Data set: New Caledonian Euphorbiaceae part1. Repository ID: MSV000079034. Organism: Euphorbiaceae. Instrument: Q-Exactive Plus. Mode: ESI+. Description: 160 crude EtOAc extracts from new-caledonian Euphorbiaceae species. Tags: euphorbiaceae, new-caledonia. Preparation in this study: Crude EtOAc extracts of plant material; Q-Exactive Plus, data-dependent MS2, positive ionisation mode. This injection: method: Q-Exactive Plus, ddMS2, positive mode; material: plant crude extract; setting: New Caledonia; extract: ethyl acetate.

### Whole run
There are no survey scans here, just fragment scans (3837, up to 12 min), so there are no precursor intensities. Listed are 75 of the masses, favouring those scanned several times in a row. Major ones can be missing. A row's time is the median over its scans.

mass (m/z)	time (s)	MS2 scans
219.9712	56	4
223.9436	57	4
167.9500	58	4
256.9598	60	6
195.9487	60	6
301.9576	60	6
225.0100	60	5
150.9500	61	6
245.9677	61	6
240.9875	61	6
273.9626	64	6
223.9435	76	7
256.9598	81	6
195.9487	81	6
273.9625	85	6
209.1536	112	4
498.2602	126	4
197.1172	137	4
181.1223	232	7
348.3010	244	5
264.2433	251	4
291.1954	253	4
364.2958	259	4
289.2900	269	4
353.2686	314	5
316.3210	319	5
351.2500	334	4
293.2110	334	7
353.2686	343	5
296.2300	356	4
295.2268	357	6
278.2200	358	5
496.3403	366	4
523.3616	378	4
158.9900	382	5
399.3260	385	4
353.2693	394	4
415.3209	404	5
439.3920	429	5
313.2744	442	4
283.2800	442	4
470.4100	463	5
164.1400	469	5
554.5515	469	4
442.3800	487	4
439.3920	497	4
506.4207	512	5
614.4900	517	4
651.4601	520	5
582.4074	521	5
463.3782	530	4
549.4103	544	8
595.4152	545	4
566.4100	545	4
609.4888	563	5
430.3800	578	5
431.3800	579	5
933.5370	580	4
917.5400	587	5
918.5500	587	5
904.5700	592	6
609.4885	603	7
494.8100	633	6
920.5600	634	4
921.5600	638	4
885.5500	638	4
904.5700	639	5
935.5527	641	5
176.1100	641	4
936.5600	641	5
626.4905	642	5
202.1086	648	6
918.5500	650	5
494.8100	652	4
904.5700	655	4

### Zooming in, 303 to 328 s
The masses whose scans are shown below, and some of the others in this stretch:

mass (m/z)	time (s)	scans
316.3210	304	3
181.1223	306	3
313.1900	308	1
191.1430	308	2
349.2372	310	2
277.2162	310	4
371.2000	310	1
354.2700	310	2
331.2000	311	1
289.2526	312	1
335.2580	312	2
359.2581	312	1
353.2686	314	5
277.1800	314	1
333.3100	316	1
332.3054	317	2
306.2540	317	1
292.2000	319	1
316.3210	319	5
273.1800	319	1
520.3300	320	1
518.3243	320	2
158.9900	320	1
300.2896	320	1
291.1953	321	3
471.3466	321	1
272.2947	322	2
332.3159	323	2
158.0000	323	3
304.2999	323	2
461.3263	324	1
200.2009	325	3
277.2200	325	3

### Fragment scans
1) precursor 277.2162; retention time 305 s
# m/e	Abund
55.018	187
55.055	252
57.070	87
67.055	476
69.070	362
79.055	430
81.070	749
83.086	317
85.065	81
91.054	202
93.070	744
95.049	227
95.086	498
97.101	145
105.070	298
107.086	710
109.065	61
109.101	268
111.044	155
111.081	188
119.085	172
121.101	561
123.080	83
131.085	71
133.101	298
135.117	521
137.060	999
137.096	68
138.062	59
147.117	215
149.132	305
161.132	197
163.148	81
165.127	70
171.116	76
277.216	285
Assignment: C18H30O3, seen as [M+H-H2O]+: FA 18:3;O. Only the carbons, unsaturation and extra oxygens of the chain are known.
Annotated peaks:
- 277.216 = C18H29O2+ precursor
- 165.127 = C11H17O+
- 163.148 = C12H19+
- 161.132 = C12H17+
- 149.132 = C11H17+
- 137.060 = C8H9O2+
- 131.085 = C10H11+
- 123.080 = C8H11O+
- 119.085 = C9H11+
- 111.081 = C7H11O+
- 109.101 = C8H13+
- 109.065 = C7H9O+
- 107.086 = C8H11+
- 105.070 = C8H9+
- 97.101 = C7H13+
- 95.086 = C7H11+
- 95.049 = C6H7O+
- 93.070 = C7H9+
- 91.054 = C7H7+
- 85.065 = C5H9O+
- 83.086 = C6H11+
- 81.070 = C6H9+
- 79.055 = C6H7+
- 69.070 = C5H9+
- 67.055 = C5H7+
- 57.070 = C4H9+
- 55.055 = C4H7+
- 55.018 = C3H3O+

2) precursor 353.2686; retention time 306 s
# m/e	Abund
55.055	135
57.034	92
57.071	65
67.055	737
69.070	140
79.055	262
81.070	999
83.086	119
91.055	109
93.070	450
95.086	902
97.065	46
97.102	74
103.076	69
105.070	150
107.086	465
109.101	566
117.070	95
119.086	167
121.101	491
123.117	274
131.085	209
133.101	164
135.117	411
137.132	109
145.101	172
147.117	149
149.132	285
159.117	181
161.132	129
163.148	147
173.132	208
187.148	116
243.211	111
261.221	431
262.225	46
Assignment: MG 18:3, C21H36O4, [M+H]+ (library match).
Annotated peaks:
- 261.221 = C18H29O+ loss of C3H8O3
- 243.211 = C18H27+
- 187.148 = C14H19+
- 173.132 = C13H17+
- 163.148 = C12H19+
- 161.132 = C12H17+
- 159.117 = C12H15+
- 149.132 = C11H17+
- 145.101 = C11H13+
- 137.132 = C10H17+
- 131.085 = C10H11+
- 119.086 = C9H11+
- 117.070 = C9H9+
- 109.101 = C8H13+
- 107.086 = C8H11+
- 105.070 = C8H9+
- 97.102 = C7H13+
- 95.086 = C7H11+
- 93.070 = C7H9+
- 91.055 = C7H7+
- 83.086 = C6H11+
- 81.070 = C6H9+
- 79.055 = C6H7+
- 69.070 = C5H9+
- 67.055 = C5H7+
- 57.071 = C4H9+
- 57.034 = C3H5O+
- 55.055 = C4H7+

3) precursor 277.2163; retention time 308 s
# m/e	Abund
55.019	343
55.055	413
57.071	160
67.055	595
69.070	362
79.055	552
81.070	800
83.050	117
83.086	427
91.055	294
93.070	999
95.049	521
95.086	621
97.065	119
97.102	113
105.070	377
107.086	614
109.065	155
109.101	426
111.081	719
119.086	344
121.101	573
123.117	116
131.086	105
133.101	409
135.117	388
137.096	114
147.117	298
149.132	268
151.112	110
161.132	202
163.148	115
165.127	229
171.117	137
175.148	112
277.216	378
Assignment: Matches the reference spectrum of FA 18:4: C18H28O2, ion [M+H]+. The chain is known only by its carbons and double bonds.
Annotated peaks:
- 277.216 = C18H29O2+ precursor
- 165.127 = C11H17O+
- 163.148 = C12H19+
- 161.132 = C12H17+
- 151.112 = C10H15O+
- 149.132 = C11H17+
- 131.086 = C10H11+
- 119.086 = C9H11+
- 111.081 = C7H11O+
- 109.101 = C8H13+
- 109.065 = C7H9O+
- 107.086 = C8H11+
- 105.070 = C8H9+
- 97.065 = C6H9O+
- 95.086 = C7H11+
- 95.049 = C6H7O+
- 93.070 = C7H9+
- 91.055 = C7H7+
- 83.086 = C6H11+
- 83.050 = C5H7O+
- 81.070 = C6H9+
- 79.055 = C6H7+
- 69.070 = C5H9+
- 67.055 = C5H7+
- 57.071 = C4H9+
- 55.055 = C4H7+
- 55.019 = C3H3O+

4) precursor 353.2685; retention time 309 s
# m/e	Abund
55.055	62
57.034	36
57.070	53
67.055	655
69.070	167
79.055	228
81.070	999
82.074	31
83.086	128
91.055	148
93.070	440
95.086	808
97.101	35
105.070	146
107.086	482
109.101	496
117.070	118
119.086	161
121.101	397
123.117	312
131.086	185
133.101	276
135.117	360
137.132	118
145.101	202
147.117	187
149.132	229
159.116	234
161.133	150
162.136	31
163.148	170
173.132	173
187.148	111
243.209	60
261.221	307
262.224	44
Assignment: MG 18:3, C21H36O4, [M+H]+ (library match).
Annotated peaks:
- 261.221 = C18H29O+ loss of C3H8O3
- 187.148 = C14H19+
- 173.132 = C13H17+
- 163.148 = C12H19+
- 161.133 = C12H17+
- 159.116 = C12H15+
- 149.132 = C11H17+
- 145.101 = C11H13+
- 137.132 = C10H17+
- 131.086 = C10H11+
- 119.086 = C9H11+
- 117.070 = C9H9+
- 109.101 = C8H13+
- 107.086 = C8H11+
- 105.070 = C8H9+
- 97.101 = C7H13+
- 95.086 = C7H11+
- 93.070 = C7H9+
- 91.055 = C7H7+
- 83.086 = C6H11+
- 81.070 = C6H9+
- 79.055 = C6H7+
- 69.070 = C5H9+
- 67.055 = C5H7+
- 57.070 = C4H9+
- 57.034 = C3H5O+
- 55.055 = C4H7+

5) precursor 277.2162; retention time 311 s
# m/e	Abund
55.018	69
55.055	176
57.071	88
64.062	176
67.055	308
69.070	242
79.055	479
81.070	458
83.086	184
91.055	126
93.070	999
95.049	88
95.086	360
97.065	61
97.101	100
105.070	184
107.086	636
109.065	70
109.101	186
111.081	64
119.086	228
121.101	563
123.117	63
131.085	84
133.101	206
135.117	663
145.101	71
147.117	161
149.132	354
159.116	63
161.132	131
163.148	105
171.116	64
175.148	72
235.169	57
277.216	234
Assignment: FA 18:3;O, C18H30O3, [M+H-H2O]+ (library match). Only the carbons, unsaturation and extra oxygens of the chain are known.
Annotated peaks:
- 277.216 = C18H29O2+ precursor
- 235.169 = C15H23O2+ loss of C3H6
- 175.148 = C13H19+
- 163.148 = C12H19+
- 161.132 = C12H17+
- 159.116 = C12H15+
- 149.132 = C11H17+
- 145.101 = C11H13+
- 131.085 = C10H11+
- 119.086 = C9H11+
- 111.081 = C7H11O+
- 109.101 = C8H13+
- 107.086 = C8H11+
- 105.070 = C8H9+
- 97.101 = C7H13+
- 97.065 = C6H9O+
- 95.086 = C7H11+
- 95.049 = C6H7O+
- 93.070 = C7H9+
- 91.055 = C7H7+
- 83.086 = C6H11+
- 81.070 = C6H9+
- 79.055 = C6H7+
- 69.070 = C5H9+
- 67.055 = C5H7+
- 57.071 = C4H9+
- 55.055 = C4H7+
- 55.018 = C3H3O+

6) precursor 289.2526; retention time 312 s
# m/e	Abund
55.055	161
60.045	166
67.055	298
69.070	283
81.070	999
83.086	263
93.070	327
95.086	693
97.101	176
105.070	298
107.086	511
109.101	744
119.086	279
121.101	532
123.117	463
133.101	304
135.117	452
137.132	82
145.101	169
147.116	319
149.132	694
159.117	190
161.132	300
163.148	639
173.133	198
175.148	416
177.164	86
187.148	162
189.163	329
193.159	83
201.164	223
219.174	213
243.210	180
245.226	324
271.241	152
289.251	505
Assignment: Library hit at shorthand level: FA 20:3 | C20H34O2 | [M+H-H2O]+. The chain is known only by its carbons and double bonds.
Annotated peaks:
- 289.251 = C20H33O+ precursor
- 271.241 = C20H31+ loss of H2O
- 245.226 = C18H29+ loss of C2H4O
- 201.164 = C15H21+ loss of C5H12O
- 189.163 = C14H21+
- 187.148 = C14H19+
- 177.164 = C13H21+
- 175.148 = C13H19+
- 173.133 = C13H17+
- 163.148 = C12H19+
- 161.132 = C12H17+
- 159.117 = C12H15+
- 149.132 = C11H17+
- 145.101 = C11H13+
- 137.132 = C10H17+
- 119.086 = C9H11+
- 109.101 = C8H13+
- 107.086 = C8H11+
- 105.070 = C8H9+
- 97.101 = C7H13+
- 95.086 = C7H11+
- 93.070 = C7H9+
- 83.086 = C6H11+
- 81.070 = C6H9+
- 69.070 = C5H9+
- 67.055 = C5H7+
- 55.055 = C4H7+

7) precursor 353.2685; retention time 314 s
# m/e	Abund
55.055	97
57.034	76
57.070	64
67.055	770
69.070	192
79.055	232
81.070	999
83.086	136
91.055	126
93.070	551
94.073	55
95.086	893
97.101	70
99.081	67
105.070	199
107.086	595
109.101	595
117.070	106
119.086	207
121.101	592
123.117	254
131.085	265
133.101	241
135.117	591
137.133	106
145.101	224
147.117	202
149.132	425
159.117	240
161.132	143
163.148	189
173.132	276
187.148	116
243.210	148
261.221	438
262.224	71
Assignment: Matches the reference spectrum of MG 18:3: C21H36O4, ion [M+H]+.
Annotated peaks:
- 261.221 = C18H29O+ loss of C3H8O3
- 243.210 = C18H27+
- 187.148 = C14H19+
- 173.132 = C13H17+
- 163.148 = C12H19+
- 161.132 = C12H17+
- 159.117 = C12H15+
- 149.132 = C11H17+
- 145.101 = C11H13+
- 137.133 = C10H17+
- 131.085 = C10H11+
- 119.086 = C9H11+
- 117.070 = C9H9+
- 109.101 = C8H13+
- 107.086 = C8H11+
- 105.070 = C8H9+
- 99.081 = C6H11O+
- 97.101 = C7H13+
- 95.086 = C7H11+
- 93.070 = C7H9+
- 91.055 = C7H7+
- 83.086 = C6H11+
- 81.070 = C6H9+
- 79.055 = C6H7+
- 69.070 = C5H9+
- 67.055 = C5H7+
- 57.070 = C4H9+
- 57.034 = C3H5O+
- 55.055 = C4H7+

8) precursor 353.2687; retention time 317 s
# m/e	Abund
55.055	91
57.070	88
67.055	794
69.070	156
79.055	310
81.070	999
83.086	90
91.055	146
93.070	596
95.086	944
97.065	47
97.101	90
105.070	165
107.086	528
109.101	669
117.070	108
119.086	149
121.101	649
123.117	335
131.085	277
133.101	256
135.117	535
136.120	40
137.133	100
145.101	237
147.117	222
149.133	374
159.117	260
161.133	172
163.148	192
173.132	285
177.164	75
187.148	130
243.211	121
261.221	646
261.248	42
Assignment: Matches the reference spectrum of MG 18:3: C21H36O4, ion [M+H]+.
Annotated peaks:
- 261.221 = C18H29O+ loss of C3H8O3
- 243.211 = C18H27+
- 187.148 = C14H19+
- 177.164 = C13H21+
- 173.132 = C13H17+
- 163.148 = C12H19+
- 161.133 = C12H17+
- 159.117 = C12H15+
- 149.133 = C11H17+
- 145.101 = C11H13+
- 137.133 = C10H17+
- 131.085 = C10H11+
- 119.086 = C9H11+
- 117.070 = C9H9+
- 109.101 = C8H13+
- 107.086 = C8H11+
- 105.070 = C8H9+
- 97.101 = C7H13+
- 95.086 = C7H11+
- 93.070 = C7H9+
- 91.055 = C7H7+
- 83.086 = C6H11+
- 81.070 = C6H9+
- 79.055 = C6H7+
- 69.070 = C5H9+
- 67.055 = C5H7+
- 57.070 = C4H9+
- 55.055 = C4H7+

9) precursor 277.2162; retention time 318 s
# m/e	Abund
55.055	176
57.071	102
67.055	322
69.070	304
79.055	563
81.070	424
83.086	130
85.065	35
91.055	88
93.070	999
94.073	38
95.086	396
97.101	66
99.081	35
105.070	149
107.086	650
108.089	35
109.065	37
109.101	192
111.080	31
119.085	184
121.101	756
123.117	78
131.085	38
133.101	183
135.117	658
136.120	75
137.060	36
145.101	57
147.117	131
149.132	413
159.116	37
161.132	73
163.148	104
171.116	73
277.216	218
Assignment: FA 18:3;O, C18H30O3, [M+H-H2O]+ (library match).
Annotated peaks:
- 277.216 = C18H29O2+ precursor
- 163.148 = C12H19+
- 161.132 = C12H17+
- 159.116 = C12H15+
- 149.132 = C11H17+
- 145.101 = C11H13+
- 137.060 = C8H9O2+
- 131.085 = C10H11+
- 119.085 = C9H11+
- 111.080 = C7H11O+
- 109.101 = C8H13+
- 109.065 = C7H9O+
- 107.086 = C8H11+
- 105.070 = C8H9+
- 97.101 = C7H13+
- 95.086 = C7H11+
- 93.070 = C7H9+
- 91.055 = C7H7+
- 85.065 = C5H9O+
- 83.086 = C6H11+
- 81.070 = C6H9+
- 79.055 = C6H7+
- 69.070 = C5H9+
- 67.055 = C5H7+
- 57.071 = C4H9+
- 55.055 = C4H7+

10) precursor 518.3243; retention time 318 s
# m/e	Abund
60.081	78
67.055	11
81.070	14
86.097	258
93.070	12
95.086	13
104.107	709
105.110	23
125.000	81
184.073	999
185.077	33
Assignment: lysophosphatidylcholine; LPC 18:3; C26H48NO7P; [M+H]+. Double-bond position and branching are not determined.
Annotated peaks:
- 184.073 = C5H15NO4P+
- 125.000 = C2H6O4P+
- 104.107 = C5H14NO+
- 86.097 = C5H12N+
- 60.081 = C3H10N+

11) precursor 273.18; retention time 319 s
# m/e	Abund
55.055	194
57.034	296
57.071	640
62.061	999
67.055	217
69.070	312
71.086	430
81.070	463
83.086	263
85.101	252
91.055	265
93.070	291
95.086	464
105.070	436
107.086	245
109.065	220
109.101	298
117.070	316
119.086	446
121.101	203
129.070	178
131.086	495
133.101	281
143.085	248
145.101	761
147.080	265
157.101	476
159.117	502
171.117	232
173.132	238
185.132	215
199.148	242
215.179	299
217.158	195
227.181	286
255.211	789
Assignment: By mass alone: 109.101 C8H13+, 109.065 C7H9O+, 107.086 C8H11+, 95.086 C7H11+, 93.070 C7H9+, 85.101 C6H13+, 83.086 C6H11+, 81.070 C6H9+, 71.086 C5H11+, 69.070 C5H9+, 67.055 C5H7+, 62.061 C2H8NO+, 57.071 C4H9+, 57.034 C3H5O+, 55.055 C4H7+. Formula: undetermined. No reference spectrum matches.

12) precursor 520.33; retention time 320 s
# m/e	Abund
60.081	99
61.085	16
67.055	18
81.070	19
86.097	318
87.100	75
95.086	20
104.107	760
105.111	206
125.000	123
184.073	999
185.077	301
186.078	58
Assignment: By mass alone: 104.107 C5H14NO+, 86.097 C5H12N+, 60.081 C3H10N+. Formula: undetermined. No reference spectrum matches.

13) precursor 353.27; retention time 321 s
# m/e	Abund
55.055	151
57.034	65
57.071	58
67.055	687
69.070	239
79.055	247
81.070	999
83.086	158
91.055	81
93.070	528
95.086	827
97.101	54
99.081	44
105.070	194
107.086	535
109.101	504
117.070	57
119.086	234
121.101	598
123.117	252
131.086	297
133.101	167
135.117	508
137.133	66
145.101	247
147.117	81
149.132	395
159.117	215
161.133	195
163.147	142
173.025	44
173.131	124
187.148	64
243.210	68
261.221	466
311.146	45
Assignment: MG 18:3, C21H36O4, [M+H]+ (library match). Double-bond position and branching are not determined.
Annotated peaks:
- 261.221 = C18H29O+ loss of C3H8O3
- 243.210 = C18H27+
- 187.148 = C14H19+
- 163.147 = C12H19+
- 161.133 = C12H17+
- 159.117 = C12H15+
- 149.132 = C11H17+
- 145.101 = C11H13+
- 137.133 = C10H17+
- 131.086 = C10H11+
- 119.086 = C9H11+
- 117.070 = C9H9+
- 109.101 = C8H13+
- 107.086 = C8H11+
- 105.070 = C8H9+
- 99.081 = C6H11O+
- 97.101 = C7H13+
- 95.086 = C7H11+
- 93.070 = C7H9+
- 91.055 = C7H7+
- 83.086 = C6H11+
- 81.070 = C6H9+
- 79.055 = C6H7+
- 69.070 = C5H9+
- 67.055 = C5H7+
- 57.071 = C4H9+
- 57.034 = C3H5O+
- 55.055 = C4H7+

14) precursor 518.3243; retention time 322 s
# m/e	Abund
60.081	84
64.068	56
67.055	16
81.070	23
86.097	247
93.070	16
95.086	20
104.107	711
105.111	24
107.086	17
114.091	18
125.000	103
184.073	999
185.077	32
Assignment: Lipid: LPC 18:3 (C26H48NO7P, [M+H]+). The chain is known only by its carbons and double bonds.
Annotated peaks:
- 184.073 = C5H15NO4P+
- 125.000 = C2H6O4P+
- 104.107 = C5H14NO+
- 86.097 = C5H12N+
- 60.081 = C3H10N+

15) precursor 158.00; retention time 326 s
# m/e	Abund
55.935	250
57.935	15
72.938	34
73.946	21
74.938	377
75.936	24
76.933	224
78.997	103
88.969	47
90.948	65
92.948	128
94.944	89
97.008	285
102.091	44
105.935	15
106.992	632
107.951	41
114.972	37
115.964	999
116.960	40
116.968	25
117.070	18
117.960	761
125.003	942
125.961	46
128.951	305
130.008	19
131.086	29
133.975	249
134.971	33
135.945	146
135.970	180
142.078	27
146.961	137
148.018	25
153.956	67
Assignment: Likely inorganic or metal-containing ion. A better scan would help confirm this.

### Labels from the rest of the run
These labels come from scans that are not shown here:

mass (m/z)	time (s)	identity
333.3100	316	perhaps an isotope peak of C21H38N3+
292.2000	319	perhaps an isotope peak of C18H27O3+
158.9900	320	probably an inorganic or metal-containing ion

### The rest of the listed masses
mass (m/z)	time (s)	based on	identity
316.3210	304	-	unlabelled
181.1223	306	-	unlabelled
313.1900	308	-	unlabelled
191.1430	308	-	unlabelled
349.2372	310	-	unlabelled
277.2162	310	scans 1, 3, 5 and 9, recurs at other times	putatively FA 18:3;O, C18H30O3 [M+H-H2O]+ (perhaps background, or a peak's tail)
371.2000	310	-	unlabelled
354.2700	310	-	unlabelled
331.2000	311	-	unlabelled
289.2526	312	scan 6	putatively FA 20:3, C20H34O2 [M+H-H2O]+
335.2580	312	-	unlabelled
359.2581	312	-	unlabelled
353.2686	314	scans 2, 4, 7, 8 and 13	putatively MG 18:3, C21H36O4 [M+H]+
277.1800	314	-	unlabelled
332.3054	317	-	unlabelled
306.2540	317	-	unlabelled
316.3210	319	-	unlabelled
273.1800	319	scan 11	unlabelled
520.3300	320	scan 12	unlabelled
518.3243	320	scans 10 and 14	LPC 18:3, C26H48NO7P [M+H]+
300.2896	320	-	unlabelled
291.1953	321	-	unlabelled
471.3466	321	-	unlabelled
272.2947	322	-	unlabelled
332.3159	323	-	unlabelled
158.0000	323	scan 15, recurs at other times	probably an inorganic or metal-containing ion (perhaps background, or a peak's tail)
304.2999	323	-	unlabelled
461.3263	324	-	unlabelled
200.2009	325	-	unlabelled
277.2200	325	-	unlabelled